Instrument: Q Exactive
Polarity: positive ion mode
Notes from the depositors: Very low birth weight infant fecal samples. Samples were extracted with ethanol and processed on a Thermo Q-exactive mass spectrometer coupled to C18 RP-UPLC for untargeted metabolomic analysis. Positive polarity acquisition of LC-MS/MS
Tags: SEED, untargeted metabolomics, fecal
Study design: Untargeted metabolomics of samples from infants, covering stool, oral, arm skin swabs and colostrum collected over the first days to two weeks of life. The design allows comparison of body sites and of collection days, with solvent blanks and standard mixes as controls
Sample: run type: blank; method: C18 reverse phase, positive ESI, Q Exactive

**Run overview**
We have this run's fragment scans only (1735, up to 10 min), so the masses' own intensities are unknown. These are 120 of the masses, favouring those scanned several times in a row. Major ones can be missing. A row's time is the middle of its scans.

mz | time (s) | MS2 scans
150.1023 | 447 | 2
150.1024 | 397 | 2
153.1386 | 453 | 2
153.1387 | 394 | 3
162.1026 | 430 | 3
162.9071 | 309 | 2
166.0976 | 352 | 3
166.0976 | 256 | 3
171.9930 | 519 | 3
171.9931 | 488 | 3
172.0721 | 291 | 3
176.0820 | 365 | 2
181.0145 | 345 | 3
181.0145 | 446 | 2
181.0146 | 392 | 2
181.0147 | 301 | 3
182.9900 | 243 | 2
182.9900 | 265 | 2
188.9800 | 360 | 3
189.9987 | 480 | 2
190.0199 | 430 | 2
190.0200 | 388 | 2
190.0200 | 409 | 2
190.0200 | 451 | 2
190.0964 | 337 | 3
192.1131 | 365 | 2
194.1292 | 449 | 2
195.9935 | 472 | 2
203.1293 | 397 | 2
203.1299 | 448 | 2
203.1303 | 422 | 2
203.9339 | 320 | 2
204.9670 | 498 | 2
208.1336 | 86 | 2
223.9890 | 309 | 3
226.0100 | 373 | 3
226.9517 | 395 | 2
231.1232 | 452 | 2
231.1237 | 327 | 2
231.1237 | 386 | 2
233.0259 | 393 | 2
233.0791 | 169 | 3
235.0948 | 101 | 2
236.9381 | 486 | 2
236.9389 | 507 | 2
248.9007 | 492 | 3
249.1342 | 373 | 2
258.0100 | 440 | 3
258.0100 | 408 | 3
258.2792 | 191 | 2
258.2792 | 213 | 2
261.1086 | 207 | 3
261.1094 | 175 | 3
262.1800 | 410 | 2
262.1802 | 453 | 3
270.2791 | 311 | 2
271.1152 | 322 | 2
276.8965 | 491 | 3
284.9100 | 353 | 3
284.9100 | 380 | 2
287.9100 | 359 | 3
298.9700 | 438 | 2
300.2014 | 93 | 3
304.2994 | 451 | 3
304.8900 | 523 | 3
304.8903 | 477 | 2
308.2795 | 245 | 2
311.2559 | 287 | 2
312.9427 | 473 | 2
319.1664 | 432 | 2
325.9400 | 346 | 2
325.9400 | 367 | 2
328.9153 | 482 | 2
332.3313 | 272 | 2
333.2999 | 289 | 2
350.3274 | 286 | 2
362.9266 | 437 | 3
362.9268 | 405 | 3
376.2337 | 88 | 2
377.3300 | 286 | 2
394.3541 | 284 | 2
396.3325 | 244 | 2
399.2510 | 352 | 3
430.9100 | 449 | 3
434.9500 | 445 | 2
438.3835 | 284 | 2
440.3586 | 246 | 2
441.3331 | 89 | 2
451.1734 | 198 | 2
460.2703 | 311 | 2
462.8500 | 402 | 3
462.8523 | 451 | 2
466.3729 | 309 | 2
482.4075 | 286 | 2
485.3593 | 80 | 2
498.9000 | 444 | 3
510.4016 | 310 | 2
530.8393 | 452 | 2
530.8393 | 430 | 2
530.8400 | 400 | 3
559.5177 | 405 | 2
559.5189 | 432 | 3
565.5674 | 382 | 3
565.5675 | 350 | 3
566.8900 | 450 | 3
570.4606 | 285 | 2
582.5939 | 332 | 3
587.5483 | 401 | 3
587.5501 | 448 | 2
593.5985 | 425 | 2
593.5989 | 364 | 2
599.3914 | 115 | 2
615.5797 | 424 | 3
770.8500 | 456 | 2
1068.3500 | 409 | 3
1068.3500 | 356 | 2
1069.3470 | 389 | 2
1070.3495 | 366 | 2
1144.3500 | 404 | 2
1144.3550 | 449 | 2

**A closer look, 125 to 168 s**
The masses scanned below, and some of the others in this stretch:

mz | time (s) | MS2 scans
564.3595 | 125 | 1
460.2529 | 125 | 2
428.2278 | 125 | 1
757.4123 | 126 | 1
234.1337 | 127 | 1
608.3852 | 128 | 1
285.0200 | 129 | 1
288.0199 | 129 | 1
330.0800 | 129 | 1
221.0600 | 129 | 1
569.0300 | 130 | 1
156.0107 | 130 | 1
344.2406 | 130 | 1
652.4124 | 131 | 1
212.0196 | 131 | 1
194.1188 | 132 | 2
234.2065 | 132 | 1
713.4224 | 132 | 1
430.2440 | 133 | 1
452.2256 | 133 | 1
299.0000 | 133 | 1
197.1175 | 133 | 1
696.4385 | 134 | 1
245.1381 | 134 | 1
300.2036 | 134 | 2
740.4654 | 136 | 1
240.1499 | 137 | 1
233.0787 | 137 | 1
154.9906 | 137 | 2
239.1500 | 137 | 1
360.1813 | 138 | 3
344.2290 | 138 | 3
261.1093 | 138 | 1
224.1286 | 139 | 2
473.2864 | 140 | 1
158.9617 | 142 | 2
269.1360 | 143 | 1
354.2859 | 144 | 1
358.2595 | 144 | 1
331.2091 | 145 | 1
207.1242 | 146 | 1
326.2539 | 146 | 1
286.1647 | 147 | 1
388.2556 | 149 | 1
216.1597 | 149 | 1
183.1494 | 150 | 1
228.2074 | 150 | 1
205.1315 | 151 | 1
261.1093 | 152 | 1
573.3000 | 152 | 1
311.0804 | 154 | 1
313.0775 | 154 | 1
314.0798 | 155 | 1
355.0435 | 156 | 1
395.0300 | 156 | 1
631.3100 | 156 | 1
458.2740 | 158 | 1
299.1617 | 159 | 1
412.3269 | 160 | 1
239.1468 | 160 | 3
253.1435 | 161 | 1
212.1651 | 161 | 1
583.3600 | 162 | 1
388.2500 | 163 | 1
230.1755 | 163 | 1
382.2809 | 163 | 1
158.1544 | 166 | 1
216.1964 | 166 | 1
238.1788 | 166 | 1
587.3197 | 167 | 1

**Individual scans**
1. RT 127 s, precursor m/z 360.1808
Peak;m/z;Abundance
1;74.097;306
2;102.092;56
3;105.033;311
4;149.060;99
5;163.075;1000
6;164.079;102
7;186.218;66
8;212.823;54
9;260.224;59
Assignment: Composition C20H26NO5+; not identified further. (p = 1.00).
Peak assignments:
m/z 105.033 C7H5O+
m/z 149.060 C9H9O2+
m/z 163.075 C10H11O2+

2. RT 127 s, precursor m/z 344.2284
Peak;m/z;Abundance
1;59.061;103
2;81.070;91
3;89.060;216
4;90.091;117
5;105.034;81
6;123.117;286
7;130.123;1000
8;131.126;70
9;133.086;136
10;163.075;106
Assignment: Composition C14H34NO8+; not identified further. (p = 0.97).
Peak assignments:
m/z 81.070 C6H9+
m/z 89.060 C4H9O2+
m/z 105.034 C7H5O+
m/z 123.117 C9H15+
m/z 133.086 C6H13O3+
m/z 163.075 C10H11O2+

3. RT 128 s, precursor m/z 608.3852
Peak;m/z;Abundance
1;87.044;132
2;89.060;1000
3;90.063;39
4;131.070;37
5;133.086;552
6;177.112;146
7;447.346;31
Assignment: [M+NH4]+ of C26H54O14. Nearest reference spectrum HO-PEG13-OH, C(COCCOCCOCCOCCOCCO)OCCOCCOCCOCCOCCOCCOCCO; the fit is partial, so an isomer is as likely.
Peak assignments:
m/z 87.044 C4H7O2+
m/z 89.060 C4H9O2+
m/z 133.086 C6H13O3+
m/z 177.112 C8H17O4+

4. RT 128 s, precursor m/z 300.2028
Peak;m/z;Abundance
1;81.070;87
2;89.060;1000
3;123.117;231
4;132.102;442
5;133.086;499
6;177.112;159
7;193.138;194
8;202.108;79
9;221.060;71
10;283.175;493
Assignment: Composition C12H30NO7+; not identified further. (p = 1.00).
Peak assignments:
m/z 81.070 C6H9+
m/z 89.060 C4H9O2+
m/z 123.117 C9H15+
m/z 133.086 C6H13O3+
m/z 202.108 C9H16NO4+
m/z 283.175 C12H27O7+ (loss of NH3)

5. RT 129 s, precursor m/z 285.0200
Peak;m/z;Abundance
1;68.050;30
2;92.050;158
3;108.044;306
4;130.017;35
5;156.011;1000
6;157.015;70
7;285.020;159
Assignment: [M+H]+ of Sulfachloropyridazine (C10H9ClN4O2S); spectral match. Nc1ccc(S(=O)(=O)Nc2ccc(Cl)nn2)cc1 Could also be Sulfaclozine (Nc1ccc(S(=O)(=O)Nc2cncc(Cl)n2)cc1).
Peak assignments:
m/z 68.050 C4H6N+
m/z 92.050 C6H6N+
m/z 108.044 C6H6NO+
m/z 130.017 C4H5ClN3+
m/z 156.011 C6H6NO2S+
m/z 285.020 C10H10ClN4O2S+ precursor

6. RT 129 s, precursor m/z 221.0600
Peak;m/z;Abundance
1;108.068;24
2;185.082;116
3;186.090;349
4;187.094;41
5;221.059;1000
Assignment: Likely formula C10H9ClN4 ([M+H]+, ion C10H10ClN4+). (p = 0.98).
Structure candidates for C10H9ClN4 [M+H]+, most likely first:
4-N-(6-chloropyridazin-3-yl)benzene-1,4-diamine, Nc1ccc(Nc2ccc(Cl)nn2)cc1 (0.25)
4-N-(5-chloropyrimidin-2-yl)benzene-1,4-diamine, Nc1ccc(Nc2ncc(Cl)cn2)cc1 (0.04)
Nc1ccc(Nc2nccc(Cl)n2)cc1 (in silico) (0.03)
not listed (0.68)
Peak assignments:
m/z 185.082 C10H9N4+ (loss of HCl)
m/z 186.090 C10H10N4+•
m/z 221.059 C10H10ClN4+ precursor

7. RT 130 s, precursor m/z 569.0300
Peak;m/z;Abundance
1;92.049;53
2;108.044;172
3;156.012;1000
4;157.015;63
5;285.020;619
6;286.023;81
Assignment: Elutes with scan 5, and together they fit one molecule, C10H9ClN4O2S, as [M+H]+ there and [2M+H]+ here. So this ion is probably C20H19Cl2N8O4S2+.
Peak assignments:
m/z 92.049 C6H6N+
m/z 108.044 C6H6NO+

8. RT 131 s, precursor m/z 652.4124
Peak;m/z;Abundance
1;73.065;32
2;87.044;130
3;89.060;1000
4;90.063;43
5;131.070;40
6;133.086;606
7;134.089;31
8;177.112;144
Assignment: Formula C28H58O15, ion [M+NH4]+. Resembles HO-PEG14-OH (OCCOCCOCCOCCOCCOCCOCCOCCOCCOCCOCCOCCOCCOCCO) but not peak for peak; possibly an isomer.
Peak assignments:
m/z 73.065 C4H9O+
m/z 87.044 C4H7O2+
m/z 89.060 C4H9O2+
m/z 131.070 C6H11O3+
m/z 133.086 C6H13O3+
m/z 177.112 C8H17O4+

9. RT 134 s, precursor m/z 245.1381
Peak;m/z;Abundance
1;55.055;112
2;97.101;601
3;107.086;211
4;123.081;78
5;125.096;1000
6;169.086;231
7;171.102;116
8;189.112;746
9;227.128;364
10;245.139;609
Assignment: Composition C12H21O5+; not identified further. (p = 0.99).
Peak assignments:
m/z 55.055 C4H7+
m/z 97.101 C7H13+
m/z 107.086 C8H11+
m/z 123.081 C8H11O+
m/z 125.096 C8H13O+
m/z 169.086 C9H13O3+ (loss of C3H8O2)
m/z 171.102 C9H15O3+ (loss of C3H6O2)
m/z 189.112 C9H17O4+ (loss of C3H4O)
m/z 227.128 C12H19O4+ (loss of H2O)
m/z 245.139 C12H21O5+ precursor

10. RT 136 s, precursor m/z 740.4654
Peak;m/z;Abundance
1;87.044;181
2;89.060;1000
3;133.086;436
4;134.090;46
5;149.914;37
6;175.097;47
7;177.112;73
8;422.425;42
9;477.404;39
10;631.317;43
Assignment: Likely HO-PEG16-OH, OCCOCCOCCOCCOCCOCCOCCOCCOCCOCCOCCOCCOCCOCCOCCOCCO (C32H66O17, [M+NH4]+). (p = 0.82).
Structure candidates for C32H66O17 [M+NH4]+, most likely first:
HO-PEG16-OH, OCCOCCOCCOCCOCCOCCOCCOCCOCCOCCOCCOCCOCCOCCOCCOCCO (0.82)
not listed (0.18)
Peak assignments:
m/z 87.044 C4H7O2+
m/z 89.060 C4H9O2+
m/z 133.086 C6H13O3+
m/z 175.097 C8H15O4+
m/z 177.112 C8H17O4+

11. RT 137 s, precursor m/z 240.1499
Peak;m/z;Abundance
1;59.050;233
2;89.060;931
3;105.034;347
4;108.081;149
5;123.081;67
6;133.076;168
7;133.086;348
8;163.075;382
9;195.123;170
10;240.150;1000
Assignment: Small ions: 133.076 C8H9N2+, 108.081 C7H10N+.

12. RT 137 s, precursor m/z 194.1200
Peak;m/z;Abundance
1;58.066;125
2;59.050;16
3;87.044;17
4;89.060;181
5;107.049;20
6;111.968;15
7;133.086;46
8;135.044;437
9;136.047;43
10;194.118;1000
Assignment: Likely formula C11H15NO2 ([M+H]+, ion C11H16NO2+). (p = 0.83).
Structure candidates for C11H15NO2 [M+H]+, most likely first:
Butyl 4-aminobenzoate, CCCCOC(=O)c1ccc(N)cc1 (0.20)
pentyl pyridine-4-carboxylate, CCCCCOC(=O)c1ccncc1 (0.04)
not listed (0.76)
Peak assignments:
m/z 58.066 C3H8N+
m/z 107.049 C7H7O+ (loss of C4H9NO)
m/z 135.044 C8H7O2+ (loss of C3H9N)
m/z 194.118 C11H16NO2+ precursor

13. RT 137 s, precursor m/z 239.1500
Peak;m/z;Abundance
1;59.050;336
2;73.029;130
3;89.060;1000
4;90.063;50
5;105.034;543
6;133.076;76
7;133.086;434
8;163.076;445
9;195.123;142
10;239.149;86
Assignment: [M+H]+ of C10H22O6; probably pentaethylene glycol, OCCOCCOCCOCCOCCO or a near isomer. (p = 0.72).
Structure candidates for C10H22O6 [M+H]+, most likely first:
pentaethylene glycol, OCCOCCOCCOCCOCCO (0.45)
not listed (0.55)
Peak assignments:
m/z 59.050 C3H7O+
m/z 73.029 C3H5O2+
m/z 89.060 C4H9O2+
m/z 105.034 C7H5O+
m/z 133.086 C6H13O3+
m/z 195.123 C8H19O5+ (loss of C2H4O)
m/z 239.149 C10H23O6+ precursor

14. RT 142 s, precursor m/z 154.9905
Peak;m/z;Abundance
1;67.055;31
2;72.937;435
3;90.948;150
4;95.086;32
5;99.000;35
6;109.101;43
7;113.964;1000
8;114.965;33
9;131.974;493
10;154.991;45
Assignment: Reads as inorganic or metal-containing ion. (p = 0.80)

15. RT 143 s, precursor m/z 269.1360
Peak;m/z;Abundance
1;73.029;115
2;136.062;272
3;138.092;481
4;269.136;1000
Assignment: Tentative composition C10H17N6O3+. (p = 0.51).
Peak assignments:
m/z 73.029 C3H5O2+
m/z 136.062 C5H6N5+
m/z 269.136 C10H17N6O3+ precursor

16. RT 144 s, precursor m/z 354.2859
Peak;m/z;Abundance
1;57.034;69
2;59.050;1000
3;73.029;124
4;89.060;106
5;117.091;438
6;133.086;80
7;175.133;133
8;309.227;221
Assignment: Likely formula C17H36O6 ([M+NH4]+, ion C17H40NO6+). (p = 0.95). Likely class: Organooxygen compounds.
Structure candidates for C17H36O6 [M+NH4]+, most likely first:
CCOCC(C)OCC(C)OCC(C)OCC(C)OCC(C)O (0.46)
CCOC(C)COC(C)COC(C)COC(C)COC(C)CO (0.29)
not listed (0.25)
Peak assignments:
m/z 57.034 C3H5O+
m/z 59.050 C3H7O+
m/z 73.029 C3H5O2+
m/z 89.060 C4H9O2+
m/z 117.091 C6H13O2+
m/z 133.086 C6H13O3+
m/z 175.133 C9H19O3+
m/z 309.227 C15H33O6+ (loss of C2H7N)

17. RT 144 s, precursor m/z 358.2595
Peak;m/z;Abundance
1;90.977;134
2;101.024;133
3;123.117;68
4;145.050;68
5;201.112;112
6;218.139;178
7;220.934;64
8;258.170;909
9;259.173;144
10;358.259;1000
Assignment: Likely formula C19H35NO5 ([M+H]+, ion C19H36NO5+). (p = 0.97).
Structure candidates for C19H35NO5 [M+H]+, most likely first:
CCCCOC(=O)CCC(=O)OCCN1C(C)(C)CC(O)CC1(C)C (in silico) (0.20)
CC(C)COC(=O)CCC(=O)OCCN1C(C)(C)CC(O)CC1(C)C (in silico) (0.03)
not listed (0.77)
Peak assignments:
m/z 101.024 C4H5O3+
m/z 123.117 C9H15+
m/z 145.050 C6H9O4+
m/z 201.112 C10H17O4+
m/z 218.139 C10H20NO4+
m/z 258.170 C13H24NO4+
m/z 358.259 C19H36NO5+ precursor

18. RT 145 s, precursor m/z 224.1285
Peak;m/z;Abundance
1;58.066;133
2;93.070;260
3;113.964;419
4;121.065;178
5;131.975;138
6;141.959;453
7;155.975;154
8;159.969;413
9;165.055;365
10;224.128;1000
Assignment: Tentative composition C12H18NO3+.

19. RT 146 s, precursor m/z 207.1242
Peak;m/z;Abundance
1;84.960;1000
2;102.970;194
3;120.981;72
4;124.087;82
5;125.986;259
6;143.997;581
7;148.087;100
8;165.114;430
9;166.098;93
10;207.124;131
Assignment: Tentative composition C10H15N4O+. This spectrum alone may not be enough to confirm it. Much of the strong signal is not assigned to this ion.

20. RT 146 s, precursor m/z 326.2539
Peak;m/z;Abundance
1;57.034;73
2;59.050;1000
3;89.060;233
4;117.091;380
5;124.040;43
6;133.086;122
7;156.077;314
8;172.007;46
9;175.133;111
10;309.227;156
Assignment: Tentatively PPG (5), CC(O)COC(C)COC(C)COC(C)COC(C)CO (C15H32O6, [M+NH4]+). (p = 0.67).
Structure candidates for C15H32O6 [M+NH4]+, most likely first:
PPG (5), CC(O)COC(C)COC(C)COC(C)COC(C)CO (0.67)
OCCCOCCCOCCCOCCCOCCCO (0.09)
CC(O)COCC(C)OC(C)COCC(C)OC(C)CO (0.03)
not listed (0.21)
Peak assignments:
m/z 57.034 C3H5O+
m/z 59.050 C3H7O+
m/z 89.060 C4H9O2+
m/z 117.091 C6H13O2+
m/z 133.086 C6H13O3+
m/z 175.133 C9H19O3+
m/z 309.227 C15H33O6+ (loss of NH3)

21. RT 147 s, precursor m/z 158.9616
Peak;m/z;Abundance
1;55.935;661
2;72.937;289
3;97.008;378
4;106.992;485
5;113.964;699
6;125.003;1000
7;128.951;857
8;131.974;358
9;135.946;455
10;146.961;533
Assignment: Reads as salt cluster ion. (p = 0.80)

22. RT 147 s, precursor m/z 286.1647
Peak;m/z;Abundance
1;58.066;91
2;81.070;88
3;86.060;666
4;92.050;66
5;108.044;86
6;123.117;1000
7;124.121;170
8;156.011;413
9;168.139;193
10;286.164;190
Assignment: Likely formula C14H23NO5 ([M+H]+, ion C14H24NO5+). (p = 0.95).
Structure candidates for C14H23NO5 [M+H]+, most likely first:
CC1(C)CC(OC(=O)CCC(=O)O)CC(C)(C)N1C=O (in silico) (0.21)
not listed (0.79)
Peak assignments:
m/z 58.066 C3H8N+
m/z 81.070 C6H9+
m/z 86.060 C4H8NO+
m/z 92.050 C6H6N+
m/z 108.044 C6H6NO+
m/z 123.117 C9H15+
m/z 168.139 C10H18NO+
m/z 286.164 C14H24NO5+ precursor

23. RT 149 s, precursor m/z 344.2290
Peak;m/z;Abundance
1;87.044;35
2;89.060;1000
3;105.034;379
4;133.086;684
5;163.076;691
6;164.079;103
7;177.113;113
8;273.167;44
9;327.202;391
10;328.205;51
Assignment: Likely heptaethylene glycol, OCCOCCOCCOCCOCCOCCOCCO (C14H30O8, [M+NH4]+). (p = 0.89). Likely class: Organooxygen compounds.
Structure candidates for C14H30O8 [M+NH4]+, most likely first:
heptaethylene glycol, OCCOCCOCCOCCOCCOCCOCCO (0.89)
not listed (0.11)
Peak assignments:
m/z 89.060 C4H9O2+
m/z 105.034 C7H5O+
m/z 133.086 C6H13O3+
m/z 163.076 C10H11O2+
m/z 177.113 C8H17O4+
m/z 327.202 C14H31O8+ (loss of NH3)

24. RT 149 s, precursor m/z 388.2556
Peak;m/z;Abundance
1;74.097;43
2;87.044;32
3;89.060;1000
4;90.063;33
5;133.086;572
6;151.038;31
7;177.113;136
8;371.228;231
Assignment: Likely Octaethylene glycol, OCCOCCOCCOCCOCCOCCOCCOCCO (C16H34O9, [M+NH4]+). (p = 0.89).
Structure candidates for C16H34O9 [M+NH4]+, most likely first:
Octaethylene glycol, OCCOCCOCCOCCOCCOCCOCCOCCO (0.89)
not listed (0.11)
Peak assignments:
m/z 89.060 C4H9O2+
m/z 133.086 C6H13O3+
m/z 177.113 C8H17O4+
m/z 371.228 C16H35O9+ (loss of NH3)

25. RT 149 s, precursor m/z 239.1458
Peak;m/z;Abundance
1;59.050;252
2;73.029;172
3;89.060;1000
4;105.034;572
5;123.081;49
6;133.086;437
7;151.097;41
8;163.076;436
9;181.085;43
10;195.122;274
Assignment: Small ions: 59.050 C3H7O+.

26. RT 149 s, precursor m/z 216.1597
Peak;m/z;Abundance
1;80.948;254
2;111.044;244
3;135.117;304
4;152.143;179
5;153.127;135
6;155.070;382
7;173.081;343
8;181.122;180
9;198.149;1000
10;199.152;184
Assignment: Likely formula C11H21NO3 ([M+H]+, ion C11H22NO3+). (p = 0.82).
Peak assignments:
m/z 111.044 C6H7O2+
m/z 135.117 C10H15+
m/z 152.143 C10H18N+ (loss of CH2O2 + H2O)
m/z 153.127 C10H17O+ (loss of CH5NO2)
m/z 181.122 C11H17O2+ (loss of H2O + NH3)
m/z 198.149 C11H20NO2+ (loss of H2O)

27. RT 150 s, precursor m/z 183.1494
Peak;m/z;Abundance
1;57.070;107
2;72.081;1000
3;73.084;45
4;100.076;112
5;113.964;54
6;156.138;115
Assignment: Composition C10H19N2O+; not identified further. (p = 1.00).
Peak assignments:
m/z 57.070 C4H9+
m/z 72.081 C4H10N+
m/z 100.076 C5H10NO+ (loss of C5H9N)
m/z 156.138 C9H18NO+ (loss of HCN)

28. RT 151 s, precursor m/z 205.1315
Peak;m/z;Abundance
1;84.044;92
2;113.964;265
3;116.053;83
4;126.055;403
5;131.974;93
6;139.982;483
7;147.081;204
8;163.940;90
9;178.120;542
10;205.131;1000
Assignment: Tentative composition C10H18N2NaO+.

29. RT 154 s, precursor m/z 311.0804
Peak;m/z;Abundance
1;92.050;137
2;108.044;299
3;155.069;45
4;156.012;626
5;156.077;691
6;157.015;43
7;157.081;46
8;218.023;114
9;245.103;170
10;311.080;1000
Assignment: Sulfadimethoxine, C12H14N4O4S, [M+H]+, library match (level 2). SMILES COc1cc(NS(=O)(=O)c2ccc(N)cc2)nc(OC)n1 Ambiguous: Sulfadoxine (COc1ncnc(NS(=O)(=O)c2ccc(N)cc2)c1OC) fits too.
Peak assignments:
m/z 92.050 C6H6N+
m/z 108.044 C6H6NO+
m/z 156.012 C6H6NO2S+
m/z 156.077 C6H10N3O2+
m/z 218.023 C6H8N3O4S+ (loss of C6H7N)
m/z 245.103 C12H13N4O2+ (loss of H2O2S)
m/z 311.080 C12H15N4O4S+ precursor

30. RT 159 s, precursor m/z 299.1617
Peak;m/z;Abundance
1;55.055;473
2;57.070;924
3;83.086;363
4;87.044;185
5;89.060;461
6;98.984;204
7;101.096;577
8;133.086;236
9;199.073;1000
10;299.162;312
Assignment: [M+H]+ of C12H27O6P: Bis(2-butoxyethyl) hydrogen phosphate, CCCCOCCOP(=O)(O)OCCOCCCC. (p = 0.95). Likely class: Organic phosphoric acids and derivatives.
Structure candidates for C12H27O6P [M+H]+, most likely first:
Bis(2-butoxyethyl) hydrogen phosphate, CCCCOCCOP(=O)(O)OCCOCCCC (0.95)
not listed (0.05)
Peak assignments:
m/z 55.055 C4H7+
m/z 57.070 C4H9+
m/z 83.086 C6H11+
m/z 87.044 C4H7O2+
m/z 89.060 C4H9O2+
m/z 98.984 H4O4P+
m/z 101.096 C6H13O+
m/z 133.086 C6H13O3+
m/z 199.073 C6H16O5P+
m/z 299.162 C12H28O6P+ precursor

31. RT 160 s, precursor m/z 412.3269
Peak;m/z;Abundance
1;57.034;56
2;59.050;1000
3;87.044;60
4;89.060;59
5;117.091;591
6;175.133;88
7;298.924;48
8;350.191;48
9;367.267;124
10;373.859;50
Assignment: Likely formula C20H42O7 ([M+NH4]+, ion C20H46NO7+). (p = 0.96).
Structure candidates for C20H42O7 [M+NH4]+, most likely first:
CCOC(C)COC(C)COC(C)COC(C)COC(C)COC(C)CO (0.24)
CCOCC(C)OCC(C)OCC(C)OCC(C)OCC(C)OCC(C)O (0.20)
not listed (0.56)
Peak assignments:
m/z 57.034 C3H5O+
m/z 59.050 C3H7O+
m/z 87.044 C4H7O2+
m/z 89.060 C4H9O2+
m/z 117.091 C6H13O2+
m/z 175.133 C9H19O3+

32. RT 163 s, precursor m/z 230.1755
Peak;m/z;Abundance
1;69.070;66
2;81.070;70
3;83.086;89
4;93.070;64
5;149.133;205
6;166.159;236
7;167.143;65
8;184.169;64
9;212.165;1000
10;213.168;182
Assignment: Likely formula C12H23NO3 ([M+H]+, ion C12H24NO3+). (p = 0.96).
Structure candidates for C12H23NO3 [M+H]+, most likely first:
12-amino-12-oxododecanoic acid, NC(=O)CCCCCCCCCCC(=O)O (in silico) (0.21)
not listed (0.79)
Peak assignments:
m/z 69.070 C5H9+
m/z 81.070 C6H9+
m/z 83.086 C6H11+
m/z 93.070 C7H9+
m/z 149.133 C11H17+
m/z 166.159 C11H20N+ (loss of CH2O2 + H2O)
m/z 167.143 C11H19O+ (loss of CH5NO2)
m/z 184.169 C11H22NO+ (loss of CH2O2)
m/z 212.165 C12H22NO2+ (loss of H2O)

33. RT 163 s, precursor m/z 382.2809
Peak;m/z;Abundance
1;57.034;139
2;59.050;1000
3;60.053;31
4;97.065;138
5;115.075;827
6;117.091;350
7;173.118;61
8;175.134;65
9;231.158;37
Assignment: Likely formula C18H36O7 ([M+NH4]+, ion C18H40NO7+). (p = 0.98).
Peak assignments:
m/z 57.034 C3H5O+
m/z 59.050 C3H7O+
m/z 97.065 C6H9O+
m/z 115.075 C6H11O2+
m/z 117.091 C6H13O2+
m/z 173.118 C9H17O3+
m/z 175.134 C9H19O3+

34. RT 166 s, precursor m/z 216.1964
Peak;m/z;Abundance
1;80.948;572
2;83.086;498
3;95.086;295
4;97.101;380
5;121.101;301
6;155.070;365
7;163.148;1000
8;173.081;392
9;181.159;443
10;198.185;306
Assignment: Composition C12H26NO2+; not identified further. (p = 1.00).
Structure candidates for C12H25NO2 [M+H]+, most likely first:
12-hydroxydodecanamide, NC(=O)CCCCCCCCCCCO (0.15)
3-hydroxydodecanamide, CCCCCCCCCC(O)CC(N)=O (0.07)
not listed (0.78)
Peak assignments:
m/z 83.086 C6H11+
m/z 95.086 C7H11+
m/z 97.101 C7H13+
m/z 121.101 C9H13+
m/z 163.148 C12H19+ (loss of 2 H2O + NH3)
m/z 181.159 C12H21O+ (loss of H2O + NH3)
m/z 198.185 C12H24NO+ (loss of H2O)

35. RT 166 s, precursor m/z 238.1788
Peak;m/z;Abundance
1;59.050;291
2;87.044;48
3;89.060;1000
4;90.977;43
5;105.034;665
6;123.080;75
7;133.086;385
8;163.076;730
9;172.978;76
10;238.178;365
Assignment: Composition C12H25NNaO2+; not identified further. This ion alone may not settle the call. (p = 0.95).
Peak assignments:
m/z 59.050 C3H7O+
m/z 87.044 C4H7O2+
m/z 123.080 C8H11O+
m/z 238.178 C12H25NNaO2+ precursor

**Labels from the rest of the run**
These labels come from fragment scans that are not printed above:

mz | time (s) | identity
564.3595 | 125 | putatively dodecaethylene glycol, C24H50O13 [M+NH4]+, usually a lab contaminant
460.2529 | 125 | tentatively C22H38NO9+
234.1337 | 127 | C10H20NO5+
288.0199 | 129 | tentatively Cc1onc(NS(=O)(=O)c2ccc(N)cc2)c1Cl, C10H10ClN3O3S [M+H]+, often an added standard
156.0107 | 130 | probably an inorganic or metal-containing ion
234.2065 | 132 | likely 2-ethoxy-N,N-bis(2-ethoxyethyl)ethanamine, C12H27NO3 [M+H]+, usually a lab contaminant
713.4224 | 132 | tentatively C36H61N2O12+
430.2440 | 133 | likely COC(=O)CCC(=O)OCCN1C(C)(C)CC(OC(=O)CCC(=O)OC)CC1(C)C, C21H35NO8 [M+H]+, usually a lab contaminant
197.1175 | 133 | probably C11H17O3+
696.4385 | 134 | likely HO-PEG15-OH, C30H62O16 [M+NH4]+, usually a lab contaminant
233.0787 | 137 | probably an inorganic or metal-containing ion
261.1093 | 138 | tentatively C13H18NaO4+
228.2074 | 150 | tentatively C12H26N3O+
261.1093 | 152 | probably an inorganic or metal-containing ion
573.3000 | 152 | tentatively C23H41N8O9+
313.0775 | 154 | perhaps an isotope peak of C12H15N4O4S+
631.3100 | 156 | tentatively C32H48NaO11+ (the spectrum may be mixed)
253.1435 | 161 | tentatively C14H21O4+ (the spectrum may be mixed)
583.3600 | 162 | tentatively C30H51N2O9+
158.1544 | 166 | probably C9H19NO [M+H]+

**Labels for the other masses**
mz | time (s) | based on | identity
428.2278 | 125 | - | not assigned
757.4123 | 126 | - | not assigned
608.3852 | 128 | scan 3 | tentatively HO-PEG13-OH or an isomer, C26H54O14 [M+NH4]+, usually a lab contaminant
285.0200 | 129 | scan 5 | putatively Sulfachloropyridazine or an isomer, C10H9ClN4O2S [M+H]+, often an added standard
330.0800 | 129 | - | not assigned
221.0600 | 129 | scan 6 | probably C10H9ClN4 [M+H]+
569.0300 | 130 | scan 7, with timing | probably [2M+H]+ of the molecule that gives 285.0200 (putatively Sulfachloropyridazine or an isomer), often an added standard
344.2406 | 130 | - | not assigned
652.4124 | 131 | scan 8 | tentatively HO-PEG14-OH or an isomer, C28H58O15 [M+NH4]+, usually a lab contaminant
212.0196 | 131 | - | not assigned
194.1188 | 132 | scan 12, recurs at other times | probably C11H15NO2 [M+H]+ (perhaps background, or a peak's tail)
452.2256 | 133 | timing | probably [M+Na]+ of the molecule that gives 430.2440 (C21H35NO8), usually a lab contaminant
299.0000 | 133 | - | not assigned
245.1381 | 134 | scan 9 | C12H21O5+
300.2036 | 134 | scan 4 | C12H30NO7+
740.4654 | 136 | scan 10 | likely HO-PEG16-OH, C32H66O17 [M+NH4]+, usually a lab contaminant
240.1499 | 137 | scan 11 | not assigned
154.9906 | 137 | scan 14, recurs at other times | probably an inorganic or metal-containing ion (perhaps background, or a peak's tail)
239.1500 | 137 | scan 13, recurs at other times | likely pentaethylene glycol or an isomer, C10H22O6 [M+H]+, usually a lab contaminant (perhaps background, or a peak's tail)
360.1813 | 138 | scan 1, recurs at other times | C20H26NO5+ (perhaps background, or a peak's tail)
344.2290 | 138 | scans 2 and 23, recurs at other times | likely heptaethylene glycol, C14H30O8 [M+NH4]+, usually a lab contaminant (perhaps background, or a peak's tail)
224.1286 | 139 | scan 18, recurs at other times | tentatively C12H18NO3+ (perhaps background, or a peak's tail)
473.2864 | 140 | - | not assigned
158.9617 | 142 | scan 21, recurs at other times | probably a salt cluster ion (perhaps background, or a peak's tail)
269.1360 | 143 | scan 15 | tentatively C10H17N6O3+
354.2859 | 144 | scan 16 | probably C17H36O6 [M+NH4]+
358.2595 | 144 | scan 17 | probably C19H35NO5 [M+H]+
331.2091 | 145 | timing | probably [M+Na]+ of the molecule that gives 326.2539 (tentatively PPG (5)), usually a lab contaminant
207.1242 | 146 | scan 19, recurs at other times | tentatively C10H15N4O+ (the spectrum may be mixed) (perhaps background, or a peak's tail)
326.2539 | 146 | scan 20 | tentatively PPG (5), C15H32O6 [M+NH4]+, usually a lab contaminant
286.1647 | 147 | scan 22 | probably C14H23NO5 [M+H]+
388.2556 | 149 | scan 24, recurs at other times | likely Octaethylene glycol, C16H34O9 [M+NH4]+, usually a lab contaminant (perhaps background, or a peak's tail)
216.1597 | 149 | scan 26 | probably C11H21NO3 [M+H]+
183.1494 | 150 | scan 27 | C10H19N2O+
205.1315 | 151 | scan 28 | tentatively C10H18N2NaO+
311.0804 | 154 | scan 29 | putatively Sulfadimethoxine or an isomer, C12H14N4O4S [M+H]+, often an added standard
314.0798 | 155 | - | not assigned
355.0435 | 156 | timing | probably [M+2Na-H]+ of the molecule that gives 311.0804 (putatively Sulfadimethoxine or an isomer), often an added standard
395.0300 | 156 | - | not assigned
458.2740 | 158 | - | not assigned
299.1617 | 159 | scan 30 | Bis(2-butoxyethyl) hydrogen phosphate, C12H27O6P [M+H]+, usually a lab contaminant
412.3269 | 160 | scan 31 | probably C20H42O7 [M+NH4]+
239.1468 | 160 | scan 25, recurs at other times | not assigned (perhaps background, or a peak's tail)
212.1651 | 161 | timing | probably [M+H-H2O]+ of the molecule that gives 230.1755 (C12H23NO3)
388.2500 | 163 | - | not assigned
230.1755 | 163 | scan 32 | probably C12H23NO3 [M+H]+
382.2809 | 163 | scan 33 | probably C18H36O7 [M+NH4]+
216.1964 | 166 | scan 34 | C12H26NO2+
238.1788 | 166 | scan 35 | probably C12H25NNaO2+
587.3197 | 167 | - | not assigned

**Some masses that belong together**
- At 129 s, 2 masses probably come from one molecule, putatively Sulfachloropyridazine or an isomer (C10H9ClN4O2S), often an added standard: 285.0200 [M+H]+ and 569.0300 [2M+H]+.
- At 133 s, 2 masses probably come from one molecule, likely COC(=O)CCC(=O)OCCN1C(C)(C)CC(OC(=O)CCC(=O)OC)CC1(C)C (C21H35NO8), usually a lab contaminant: 430.2440 [M+H]+ and 452.2256 [M+Na]+.
- At 146 s, 2 masses probably come from one molecule, tentatively PPG (5) (C15H32O6), usually a lab contaminant: 326.2539 [M+NH4]+ and 331.2091 [M+Na]+.
- At 154 s, 2 masses probably come from one molecule, putatively Sulfadimethoxine or an isomer (C12H14N4O4S), often an added standard: 311.0804 [M+H]+ and 355.0435 [M+2Na-H]+.
- At 163 s, 2 masses probably come from one molecule, C12H23NO3: 230.1755 [M+H]+ and 212.1651 [M+H-H2O]+.